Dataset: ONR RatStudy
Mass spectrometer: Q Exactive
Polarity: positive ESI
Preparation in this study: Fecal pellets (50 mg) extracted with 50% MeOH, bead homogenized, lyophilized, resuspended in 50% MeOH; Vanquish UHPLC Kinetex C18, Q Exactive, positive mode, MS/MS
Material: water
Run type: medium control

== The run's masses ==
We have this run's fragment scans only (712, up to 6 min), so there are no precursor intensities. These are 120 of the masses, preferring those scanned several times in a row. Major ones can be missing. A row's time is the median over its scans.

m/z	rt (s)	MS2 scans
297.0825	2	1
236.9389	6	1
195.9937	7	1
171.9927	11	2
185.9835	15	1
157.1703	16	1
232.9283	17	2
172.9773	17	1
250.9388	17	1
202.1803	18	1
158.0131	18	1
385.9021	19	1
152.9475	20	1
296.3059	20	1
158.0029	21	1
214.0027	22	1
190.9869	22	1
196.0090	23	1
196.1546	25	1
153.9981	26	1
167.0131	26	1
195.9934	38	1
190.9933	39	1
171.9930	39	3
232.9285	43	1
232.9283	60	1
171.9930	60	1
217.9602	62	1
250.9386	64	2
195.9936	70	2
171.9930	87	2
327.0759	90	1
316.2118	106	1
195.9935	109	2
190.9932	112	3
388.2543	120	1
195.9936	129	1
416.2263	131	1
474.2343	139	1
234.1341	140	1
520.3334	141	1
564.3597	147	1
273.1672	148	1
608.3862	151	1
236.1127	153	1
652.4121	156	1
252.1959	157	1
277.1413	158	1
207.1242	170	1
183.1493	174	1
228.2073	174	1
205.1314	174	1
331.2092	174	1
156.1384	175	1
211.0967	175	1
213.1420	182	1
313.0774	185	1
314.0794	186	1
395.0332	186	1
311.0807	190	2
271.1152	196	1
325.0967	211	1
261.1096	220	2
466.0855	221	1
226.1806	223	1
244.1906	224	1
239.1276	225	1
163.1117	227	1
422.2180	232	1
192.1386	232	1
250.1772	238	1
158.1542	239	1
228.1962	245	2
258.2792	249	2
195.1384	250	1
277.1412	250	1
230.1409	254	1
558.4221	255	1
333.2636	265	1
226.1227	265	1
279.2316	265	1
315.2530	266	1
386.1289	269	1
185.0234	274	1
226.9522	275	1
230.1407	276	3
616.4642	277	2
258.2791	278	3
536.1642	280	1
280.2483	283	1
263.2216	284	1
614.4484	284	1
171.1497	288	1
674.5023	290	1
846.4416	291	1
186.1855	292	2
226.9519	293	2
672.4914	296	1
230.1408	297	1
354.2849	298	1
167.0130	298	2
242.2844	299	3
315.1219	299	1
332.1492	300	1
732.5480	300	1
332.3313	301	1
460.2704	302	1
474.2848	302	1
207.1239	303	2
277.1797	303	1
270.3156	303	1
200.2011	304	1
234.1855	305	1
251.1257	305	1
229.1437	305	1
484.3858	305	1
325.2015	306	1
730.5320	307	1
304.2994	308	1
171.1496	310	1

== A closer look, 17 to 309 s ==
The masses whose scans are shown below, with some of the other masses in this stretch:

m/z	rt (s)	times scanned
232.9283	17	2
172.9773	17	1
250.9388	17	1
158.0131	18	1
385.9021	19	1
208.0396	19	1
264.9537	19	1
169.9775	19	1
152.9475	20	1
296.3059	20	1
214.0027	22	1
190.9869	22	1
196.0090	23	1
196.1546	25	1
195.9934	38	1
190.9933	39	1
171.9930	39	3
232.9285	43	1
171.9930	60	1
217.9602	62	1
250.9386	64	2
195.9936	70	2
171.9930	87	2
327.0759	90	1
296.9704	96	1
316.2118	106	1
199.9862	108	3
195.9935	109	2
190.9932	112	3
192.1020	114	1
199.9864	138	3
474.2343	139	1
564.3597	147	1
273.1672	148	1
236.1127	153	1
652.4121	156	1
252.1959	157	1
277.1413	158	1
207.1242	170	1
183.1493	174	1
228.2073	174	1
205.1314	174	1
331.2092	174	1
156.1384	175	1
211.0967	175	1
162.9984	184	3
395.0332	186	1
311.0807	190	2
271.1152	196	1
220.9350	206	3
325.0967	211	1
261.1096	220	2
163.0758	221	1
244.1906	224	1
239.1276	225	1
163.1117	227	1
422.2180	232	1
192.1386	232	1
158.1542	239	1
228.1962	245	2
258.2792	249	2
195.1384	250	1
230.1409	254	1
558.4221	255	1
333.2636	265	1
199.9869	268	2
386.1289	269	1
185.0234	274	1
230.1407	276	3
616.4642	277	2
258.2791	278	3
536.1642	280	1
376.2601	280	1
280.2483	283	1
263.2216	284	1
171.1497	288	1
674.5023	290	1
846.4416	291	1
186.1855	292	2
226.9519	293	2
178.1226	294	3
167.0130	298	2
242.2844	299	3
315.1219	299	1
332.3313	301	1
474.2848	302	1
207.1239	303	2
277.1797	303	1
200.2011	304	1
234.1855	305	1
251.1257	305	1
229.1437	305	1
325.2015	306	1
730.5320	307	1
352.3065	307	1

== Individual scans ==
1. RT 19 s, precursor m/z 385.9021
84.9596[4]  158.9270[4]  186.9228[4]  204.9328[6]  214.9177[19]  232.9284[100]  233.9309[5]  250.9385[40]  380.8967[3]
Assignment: Likely inorganic or metal-containing ion.

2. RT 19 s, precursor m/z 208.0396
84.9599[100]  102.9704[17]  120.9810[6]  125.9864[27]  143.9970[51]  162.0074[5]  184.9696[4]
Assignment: Likely calcium adduct ion: CaC7H10N3O2+.

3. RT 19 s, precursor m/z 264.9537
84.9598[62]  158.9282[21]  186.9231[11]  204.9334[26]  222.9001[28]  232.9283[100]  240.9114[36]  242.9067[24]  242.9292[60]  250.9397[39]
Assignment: Likely inorganic or metal-containing ion.

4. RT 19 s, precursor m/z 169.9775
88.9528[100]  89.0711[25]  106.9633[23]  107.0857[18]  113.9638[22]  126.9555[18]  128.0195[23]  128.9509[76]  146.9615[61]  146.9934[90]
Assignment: Unknown.

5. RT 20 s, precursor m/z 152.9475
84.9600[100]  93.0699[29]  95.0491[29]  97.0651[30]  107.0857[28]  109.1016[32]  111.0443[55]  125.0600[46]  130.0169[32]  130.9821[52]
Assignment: Unknown.

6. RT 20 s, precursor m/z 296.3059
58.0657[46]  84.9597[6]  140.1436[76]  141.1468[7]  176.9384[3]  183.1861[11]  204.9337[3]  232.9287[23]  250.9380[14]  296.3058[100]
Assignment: Ion formula probably C18H38N3+.
Assigned peaks:
- 296.3058 C18H38N3+ precursor
- 183.1861 C11H23N2+ (C7H15N lost)
- 140.1436 C9H18N+ (C9H20N2 lost)
- 58.0657 C3H8N+

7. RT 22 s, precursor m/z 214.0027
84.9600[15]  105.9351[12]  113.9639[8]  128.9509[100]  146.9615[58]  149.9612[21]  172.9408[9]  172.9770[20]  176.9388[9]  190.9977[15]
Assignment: Likely inorganic or metal-containing ion.

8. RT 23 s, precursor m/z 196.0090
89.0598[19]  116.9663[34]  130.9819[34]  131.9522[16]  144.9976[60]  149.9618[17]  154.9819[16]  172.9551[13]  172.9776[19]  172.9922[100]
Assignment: Likely inorganic or metal-containing ion.

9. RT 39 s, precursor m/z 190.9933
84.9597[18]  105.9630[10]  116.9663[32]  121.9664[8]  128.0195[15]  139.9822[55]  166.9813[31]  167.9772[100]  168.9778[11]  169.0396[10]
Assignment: Likely inorganic or metal-containing ion.

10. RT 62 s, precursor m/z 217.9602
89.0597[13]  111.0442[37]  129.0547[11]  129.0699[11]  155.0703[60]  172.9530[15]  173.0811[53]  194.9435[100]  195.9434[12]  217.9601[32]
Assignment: Likely inorganic or metal-containing ion. A better scan would help confirm this.

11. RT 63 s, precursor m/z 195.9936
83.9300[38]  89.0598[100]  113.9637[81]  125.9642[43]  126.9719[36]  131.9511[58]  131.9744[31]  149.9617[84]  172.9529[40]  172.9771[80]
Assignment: Likely inorganic or metal-containing ion.

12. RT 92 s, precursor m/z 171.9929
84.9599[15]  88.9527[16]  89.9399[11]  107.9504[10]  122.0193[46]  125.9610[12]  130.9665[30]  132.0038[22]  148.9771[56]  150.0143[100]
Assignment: Likely inorganic or metal-containing ion. A better scan would help confirm this.

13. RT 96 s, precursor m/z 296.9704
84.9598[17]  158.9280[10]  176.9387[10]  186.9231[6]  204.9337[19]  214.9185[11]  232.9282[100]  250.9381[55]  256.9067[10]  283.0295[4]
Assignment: Likely inorganic or metal-containing ion.

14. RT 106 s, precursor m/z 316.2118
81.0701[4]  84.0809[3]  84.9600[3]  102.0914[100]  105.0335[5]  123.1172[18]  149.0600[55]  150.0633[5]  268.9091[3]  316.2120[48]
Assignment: C16H30NO5+; most likely C16H29NO5 as [M+H]+. No structure assigned.
Ranked candidates for C16H29NO5 [M+H]+:
- COC(=O)CCC(=O)OCCN1C(C)(C)CC(O)CC1(C)C, p=0.21
- COC(=O)CCC(=O)OC1CC(C)(C)N(CCO)C(C)(C)C1 (in silico), p=0.06
- something else, p=0.73
Assigned peaks:
- 316.2120 C16H30NO5+ precursor
- 149.0600 C9H9O2+
- 123.1172 C9H15+ (C7H15NO5 lost)
- 105.0335 C7H5O+
- 102.0914 C5H12NO+

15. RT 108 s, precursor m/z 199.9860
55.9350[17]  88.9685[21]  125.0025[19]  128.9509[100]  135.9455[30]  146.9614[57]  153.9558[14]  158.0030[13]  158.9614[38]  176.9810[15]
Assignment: Likely inorganic or metal-containing ion.

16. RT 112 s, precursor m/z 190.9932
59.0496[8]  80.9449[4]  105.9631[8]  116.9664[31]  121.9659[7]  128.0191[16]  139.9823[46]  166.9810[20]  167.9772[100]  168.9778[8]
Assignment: Likely inorganic or metal-containing ion.

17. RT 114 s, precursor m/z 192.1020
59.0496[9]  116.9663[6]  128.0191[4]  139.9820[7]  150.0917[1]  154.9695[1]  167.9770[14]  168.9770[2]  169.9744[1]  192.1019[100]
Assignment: Ion formula probably C11H14NO2+.

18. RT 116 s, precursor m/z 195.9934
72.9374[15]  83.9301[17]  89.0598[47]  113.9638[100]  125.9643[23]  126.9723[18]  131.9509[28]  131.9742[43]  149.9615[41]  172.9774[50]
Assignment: Likely inorganic or metal-containing ion.

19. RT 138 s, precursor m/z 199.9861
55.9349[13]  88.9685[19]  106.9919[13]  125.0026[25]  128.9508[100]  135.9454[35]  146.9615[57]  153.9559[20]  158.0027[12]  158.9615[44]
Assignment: Likely inorganic or metal-containing ion.

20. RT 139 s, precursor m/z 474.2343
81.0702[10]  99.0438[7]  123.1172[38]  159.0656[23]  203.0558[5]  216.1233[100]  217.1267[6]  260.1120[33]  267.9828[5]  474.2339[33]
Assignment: Ion formula probably C22H36NO10+.
Assigned peaks:
- 474.2339 C22H36NO10+ precursor
- 260.1120 C11H18NO6+
- 216.1233 C10H18NO4+
- 203.0558 C8H11O6+
- 159.0656 C7H11O4+
- 123.1172 C9H15+
- 99.0438 C5H7O2+
- 81.0702 C6H9+

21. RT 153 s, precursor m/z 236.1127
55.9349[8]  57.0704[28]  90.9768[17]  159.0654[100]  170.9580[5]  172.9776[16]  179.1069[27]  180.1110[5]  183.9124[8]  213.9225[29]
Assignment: [M+NH4]+ of C9H14O6, probably triacetin, CC(=O)OCC(COC(C)=O)OC(C)=O.
Ranked candidates for C9H14O6 [M+NH4]+:
- triacetin, CC(=O)OCC(COC(C)=O)OC(C)=O, p=0.79
- 1,1-diacetyloxypropan-2-yl acetate, CC(=O)OC(C)C(OC(C)=O)OC(C)=O, p=0.07
- [1-acetyloxy-3-(2-oxoethoxy)propyl] acetate, CC(=O)OC(CCOCC=O)OC(C)=O, p=0.03
- something else, p=0.11
Assigned peaks:
- 159.0654 C7H11O4+ (C2H7NO2 lost)
- 57.0704 C4H9+ (C5H9NO6 lost)

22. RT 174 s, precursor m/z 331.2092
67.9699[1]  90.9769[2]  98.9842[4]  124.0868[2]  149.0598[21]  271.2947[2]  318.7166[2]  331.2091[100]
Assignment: Ion formula C15H32NaO6+; adduct and structure open. Another ion of the same compound would help confirm this.

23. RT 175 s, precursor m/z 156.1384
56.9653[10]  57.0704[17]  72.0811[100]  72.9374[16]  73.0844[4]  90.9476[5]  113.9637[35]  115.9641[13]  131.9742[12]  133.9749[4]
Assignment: C9H18NO+; most likely C9H17NO as [M+H]+. No structure assigned.
Assigned peaks:
- 72.0811 C4H10N+ (C5H8O lost)
- 57.0704 C4H9+ (C5H9NO lost)

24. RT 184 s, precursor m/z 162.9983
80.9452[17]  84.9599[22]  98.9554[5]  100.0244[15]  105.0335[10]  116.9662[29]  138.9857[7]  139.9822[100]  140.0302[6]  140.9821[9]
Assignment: Likely inorganic or metal-containing ion.

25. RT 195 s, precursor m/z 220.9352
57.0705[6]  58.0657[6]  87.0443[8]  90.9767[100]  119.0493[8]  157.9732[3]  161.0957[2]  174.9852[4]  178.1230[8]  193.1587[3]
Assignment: Likely inorganic or metal-containing ion. A better scan would help confirm this.

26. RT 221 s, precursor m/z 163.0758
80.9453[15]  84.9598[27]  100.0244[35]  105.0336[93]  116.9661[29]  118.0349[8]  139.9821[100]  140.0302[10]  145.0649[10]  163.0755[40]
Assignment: Ion formula C10H11O2+; adduct and structure open. Possibly formed in the source. Much of the strong signal is not assigned to this ion.

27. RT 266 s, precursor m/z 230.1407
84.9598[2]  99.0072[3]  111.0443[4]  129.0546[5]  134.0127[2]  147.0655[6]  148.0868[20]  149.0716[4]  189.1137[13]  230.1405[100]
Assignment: Ion formula probably C12H16N5+.
Assigned peaks:
- 230.1405 C12H16N5+ precursor
- 189.1137 C10H13N4+ (C2H3N lost)
- 148.0868 C8H10N3+ (C4H6N2 lost)
- 147.0655 C7H7N4+ (C5H9N lost)

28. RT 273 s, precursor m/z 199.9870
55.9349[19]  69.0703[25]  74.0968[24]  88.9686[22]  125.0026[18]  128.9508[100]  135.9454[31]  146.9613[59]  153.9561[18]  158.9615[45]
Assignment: Likely inorganic or metal-containing ion.

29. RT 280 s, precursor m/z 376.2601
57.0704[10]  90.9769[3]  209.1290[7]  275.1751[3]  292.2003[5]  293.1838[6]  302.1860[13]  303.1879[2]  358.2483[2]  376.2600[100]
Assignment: [M+H]+ of C21H33N3O3, probably CC(C)(C)C(=O)Nc1cc(NC(=O)C(C)(C)C)cc(NC(=O)C(C)(C)C)c1.
Ranked candidates for C21H33N3O3 [M+H]+:
- CC(C)(C)C(=O)Nc1cc(NC(=O)C(C)(C)C)cc(NC(=O)C(C)(C)C)c1, p=0.75
- something else, p=0.25
Assigned peaks:
- 376.2600 C21H34N3O3+ precursor
- 358.2483 C21H32N3O2+ (H2O lost)
- 302.1860 C17H24N3O2+ (C4H10O lost)
- 292.2003 C16H26N3O2+ (C5H8O lost)
- 275.1751 C16H23N2O2+ (C5H11NO lost)
- 209.1290 C11H17N2O2+ (C10H17NO lost)
- 57.0704 C4H9+

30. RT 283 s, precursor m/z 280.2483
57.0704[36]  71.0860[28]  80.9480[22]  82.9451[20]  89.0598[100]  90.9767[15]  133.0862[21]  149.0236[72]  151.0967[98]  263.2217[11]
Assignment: Tentatively 2-[2-(2-octoxyethoxy)ethoxy]ethanol, CCCCCCCCOCCOCCOCCO (C14H30O4, [M+NH4]+). Class: Organooxygen compounds.
Ranked candidates for C14H30O4 [M+NH4]+:
- 2-[2-(2-octoxyethoxy)ethoxy]ethanol, CCCCCCCCOCCOCCOCCO, p=0.55
- 2-[2-[2-(2-ethylhexoxy)ethoxy]ethoxy]ethanol, CCCCC(CC)COCCOCCOCCO, p=0.03
- something else, p=0.42
Assigned peaks:
- 263.2217 C14H31O4+ (NH3 lost)
- 151.0967 C6H15O4+ (C8H19N lost)
- 71.0860 C5H11+
- 57.0704 C4H9+

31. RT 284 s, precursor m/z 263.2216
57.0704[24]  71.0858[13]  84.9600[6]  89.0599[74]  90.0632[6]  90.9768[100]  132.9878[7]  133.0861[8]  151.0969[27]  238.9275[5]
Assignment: Elutes with scan 30, and together they fit one molecule, C14H30O4, as [M+NH4]+ there and [M+H]+ here. The ion is then C14H31O4+.
Assigned peaks:
- 151.0969 C6H15O4+ (C8H16 lost)
- 71.0858 C5H11+ (C9H20O4 lost)
- 57.0704 C4H9+

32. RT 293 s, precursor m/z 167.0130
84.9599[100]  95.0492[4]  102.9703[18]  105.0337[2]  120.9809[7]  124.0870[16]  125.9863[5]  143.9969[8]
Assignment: Likely calcium adduct ion: CaC5H7N2O2+.

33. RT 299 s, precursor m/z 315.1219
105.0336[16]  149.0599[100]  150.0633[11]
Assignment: [M+H]+ of C18H18O5; probably Diethylene glycol dibenzoate, O=C(OCCOCCOC(=O)c1ccccc1)c1ccccc1 or a near isomer.
Ranked candidates for C18H18O5 [M+H]+:
- Diethylene glycol dibenzoate, O=C(OCCOCCOC(=O)c1ccccc1)c1ccccc1, p=0.42
- something else, p=0.58
Assigned peaks:
- 149.0599 C9H9O2+ (C9H10O3 lost)
- 105.0336 C7H5O+

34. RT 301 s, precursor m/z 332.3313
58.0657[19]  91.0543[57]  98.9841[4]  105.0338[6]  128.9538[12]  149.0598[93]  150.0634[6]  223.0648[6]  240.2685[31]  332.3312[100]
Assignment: Ion formula C23H42N+; adduct and structure open.
Assigned peaks:
- 332.3312 C23H42N+ precursor
- 240.2685 C16H34N+ (C7H8 lost)
- 91.0543 C7H7+
- 58.0657 C3H8N+

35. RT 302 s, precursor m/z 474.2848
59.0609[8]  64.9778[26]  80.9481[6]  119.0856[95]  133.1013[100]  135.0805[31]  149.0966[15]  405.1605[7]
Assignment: Ion formula probably C27H40NO6+.
Assigned peaks:
- 149.0966 C10H13O+
- 135.0805 C9H11O+
- 133.1013 C10H13+
- 119.0856 C9H11+

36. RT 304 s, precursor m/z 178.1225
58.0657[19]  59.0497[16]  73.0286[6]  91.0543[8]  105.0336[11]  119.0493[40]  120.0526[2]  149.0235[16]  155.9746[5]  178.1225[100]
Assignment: [M]+ of C11H16NO, probably trimethyl(phenacyl)azanium, C[N+](C)(C)CC(=O)c1ccccc1.
Ranked candidates for C11H16NO [M]+:
- trimethyl(phenacyl)azanium, C[N+](C)(C)CC(=O)c1ccccc1, p=0.73
- something else, p=0.27
Assigned peaks:
- 178.1225 C11H16NO+ precursor
- 119.0493 C8H7O+ (C3H9N lost)
- 105.0336 C7H5O+ benzoyl
- 91.0543 C7H7+ (C4H9NO lost)
- 59.0497 C3H7O+ (C8H9N lost)
- 58.0657 C3H8N+ dimethyliminium

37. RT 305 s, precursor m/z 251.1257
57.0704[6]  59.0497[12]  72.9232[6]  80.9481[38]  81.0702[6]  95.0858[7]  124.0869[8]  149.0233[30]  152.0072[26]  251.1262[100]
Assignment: Ion formula C12H20NaO4+; adduct and structure open. Another ion of the same compound would help confirm this.

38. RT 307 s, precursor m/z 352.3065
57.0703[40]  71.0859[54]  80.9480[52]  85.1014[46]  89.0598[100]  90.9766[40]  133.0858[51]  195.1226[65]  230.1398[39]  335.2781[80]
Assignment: [M+NH4]+ of C18H38O5; a weak lead is 2-[2-[2-(2-decoxyethoxy)ethoxy]ethoxy]ethanol, CCCCCCCCCCOCCOCCOCCOCCO or something close to it.
Assigned peaks:
- 335.2781 C18H39O5+ (NH3 lost)
- 195.1226 C8H19O5+ (C10H23N lost)
- 85.1014 C6H13+
- 71.0859 C5H11+
- 57.0703 C4H9+

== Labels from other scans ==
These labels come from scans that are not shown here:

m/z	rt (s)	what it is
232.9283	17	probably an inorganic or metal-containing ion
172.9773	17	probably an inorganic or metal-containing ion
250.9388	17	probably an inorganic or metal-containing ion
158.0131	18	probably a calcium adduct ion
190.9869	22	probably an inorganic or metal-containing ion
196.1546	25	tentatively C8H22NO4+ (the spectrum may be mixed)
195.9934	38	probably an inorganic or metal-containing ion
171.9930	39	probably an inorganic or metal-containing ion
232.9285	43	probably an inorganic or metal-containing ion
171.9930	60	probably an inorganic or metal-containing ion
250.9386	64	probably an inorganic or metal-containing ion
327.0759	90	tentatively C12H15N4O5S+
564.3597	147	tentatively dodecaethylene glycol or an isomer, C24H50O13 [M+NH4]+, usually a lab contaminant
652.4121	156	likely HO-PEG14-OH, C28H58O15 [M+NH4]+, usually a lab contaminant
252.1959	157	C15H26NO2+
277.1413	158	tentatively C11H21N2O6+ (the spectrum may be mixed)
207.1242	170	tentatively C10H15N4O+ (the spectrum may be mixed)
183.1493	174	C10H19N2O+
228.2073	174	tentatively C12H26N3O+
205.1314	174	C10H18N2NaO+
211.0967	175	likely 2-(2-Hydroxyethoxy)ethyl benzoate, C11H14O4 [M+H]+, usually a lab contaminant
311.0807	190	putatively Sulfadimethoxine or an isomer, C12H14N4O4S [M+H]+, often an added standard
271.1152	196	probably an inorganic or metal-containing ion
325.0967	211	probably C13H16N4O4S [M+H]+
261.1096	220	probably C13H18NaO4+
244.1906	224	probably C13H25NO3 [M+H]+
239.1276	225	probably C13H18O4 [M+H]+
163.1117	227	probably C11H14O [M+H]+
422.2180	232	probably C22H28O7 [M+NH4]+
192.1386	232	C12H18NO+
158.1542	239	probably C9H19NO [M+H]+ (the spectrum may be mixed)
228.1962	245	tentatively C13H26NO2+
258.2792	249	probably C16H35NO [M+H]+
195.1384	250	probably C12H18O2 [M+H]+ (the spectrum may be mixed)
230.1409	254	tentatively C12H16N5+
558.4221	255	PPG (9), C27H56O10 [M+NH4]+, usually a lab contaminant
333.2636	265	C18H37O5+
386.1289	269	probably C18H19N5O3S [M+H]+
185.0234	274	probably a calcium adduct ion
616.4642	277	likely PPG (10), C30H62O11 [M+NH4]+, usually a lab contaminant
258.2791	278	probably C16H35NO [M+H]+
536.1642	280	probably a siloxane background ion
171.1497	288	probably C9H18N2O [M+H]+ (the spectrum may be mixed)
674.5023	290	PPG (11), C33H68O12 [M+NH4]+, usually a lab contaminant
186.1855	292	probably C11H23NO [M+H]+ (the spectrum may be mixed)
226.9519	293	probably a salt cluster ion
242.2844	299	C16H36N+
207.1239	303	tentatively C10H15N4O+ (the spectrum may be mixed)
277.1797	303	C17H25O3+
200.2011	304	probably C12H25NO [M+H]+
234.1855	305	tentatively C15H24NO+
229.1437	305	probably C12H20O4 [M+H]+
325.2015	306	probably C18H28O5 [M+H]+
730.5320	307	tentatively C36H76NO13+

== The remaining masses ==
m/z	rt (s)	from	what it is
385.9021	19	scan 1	probably an inorganic or metal-containing ion
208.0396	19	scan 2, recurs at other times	probably a calcium adduct ion (perhaps background, or a peak's tail)
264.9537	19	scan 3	probably an inorganic or metal-containing ion
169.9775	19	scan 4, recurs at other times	unknown (perhaps background, or a peak's tail)
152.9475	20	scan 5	unknown
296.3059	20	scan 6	tentatively C18H38N3+
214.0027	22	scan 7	probably an inorganic or metal-containing ion
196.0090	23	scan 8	probably an inorganic or metal-containing ion
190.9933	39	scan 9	probably an inorganic or metal-containing ion
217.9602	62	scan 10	probably an inorganic or metal-containing ion
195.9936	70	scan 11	probably an inorganic or metal-containing ion
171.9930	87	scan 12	probably an inorganic or metal-containing ion
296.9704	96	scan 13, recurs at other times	probably an inorganic or metal-containing ion (perhaps background, or a peak's tail)
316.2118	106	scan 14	probably C16H29NO5 [M+H]+
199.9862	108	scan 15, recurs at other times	probably an inorganic or metal-containing ion (perhaps background, or a peak's tail)
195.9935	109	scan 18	probably an inorganic or metal-containing ion
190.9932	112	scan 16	probably an inorganic or metal-containing ion
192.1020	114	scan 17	tentatively C11H14NO2+
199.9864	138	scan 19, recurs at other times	probably an inorganic or metal-containing ion (perhaps background, or a peak's tail)
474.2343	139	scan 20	tentatively C22H36NO10+
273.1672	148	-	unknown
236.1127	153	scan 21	likely triacetin, C9H14O6 [M+NH4]+
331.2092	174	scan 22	probably C15H32NaO6+
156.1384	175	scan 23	probably C9H17NO [M+H]+
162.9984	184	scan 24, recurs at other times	probably an inorganic or metal-containing ion (perhaps background, or a peak's tail)
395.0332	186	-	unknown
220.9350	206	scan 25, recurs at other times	probably an inorganic or metal-containing ion (perhaps background, or a peak's tail)
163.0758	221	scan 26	probably C10H11O2+ (the spectrum may be mixed)
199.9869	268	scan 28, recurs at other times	probably an inorganic or metal-containing ion (perhaps background, or a peak's tail)
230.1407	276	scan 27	tentatively C12H16N5+
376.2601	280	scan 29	likely CC(C)(C)C(=O)Nc1cc(NC(=O)C(C)(C)C)cc(NC(=O)C(C)(C)C)c1, C21H33N3O3 [M+H]+, usually a lab contaminant
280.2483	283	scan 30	tentatively 2-[2-(2-octoxyethoxy)ethoxy]ethanol, C14H30O4 [M+NH4]+, usually a lab contaminant
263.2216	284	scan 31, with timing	probably [M+H]+ of the molecule that gives 280.2483 (tentatively 2-[2-(2-octoxyethoxy)ethoxy]ethanol), usually a lab contaminant
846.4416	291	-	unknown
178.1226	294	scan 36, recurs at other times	likely trimethyl(phenacyl)azanium, C11H16NO [M]+ (perhaps background, or a peak's tail)
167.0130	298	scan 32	probably a calcium adduct ion
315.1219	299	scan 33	likely Diethylene glycol dibenzoate or an isomer, C18H18O5 [M+H]+, usually a lab contaminant
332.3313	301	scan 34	C23H42N+
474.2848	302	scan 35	tentatively C27H40NO6+
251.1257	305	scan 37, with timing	probably [M+Na]+ of the molecule that gives 229.1437 (C12H20O4)
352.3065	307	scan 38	tentatively 2-[2-[2-(2-decoxyethoxy)ethoxy]ethoxy]ethanol or an isomer, C18H38O5 [M+NH4]+, usually a lab contaminant

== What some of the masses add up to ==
- At 283 s, 2 masses probably come from one molecule, tentatively 2-[2-(2-octoxyethoxy)ethoxy]ethanol (C14H30O4), usually a lab contaminant: 280.2483 [M+NH4]+ and 263.2216 [M+H]+.
- At 305 s, 2 masses probably come from one molecule, C12H20O4: 229.1437 [M+H]+ and 251.1257 [M+Na]+.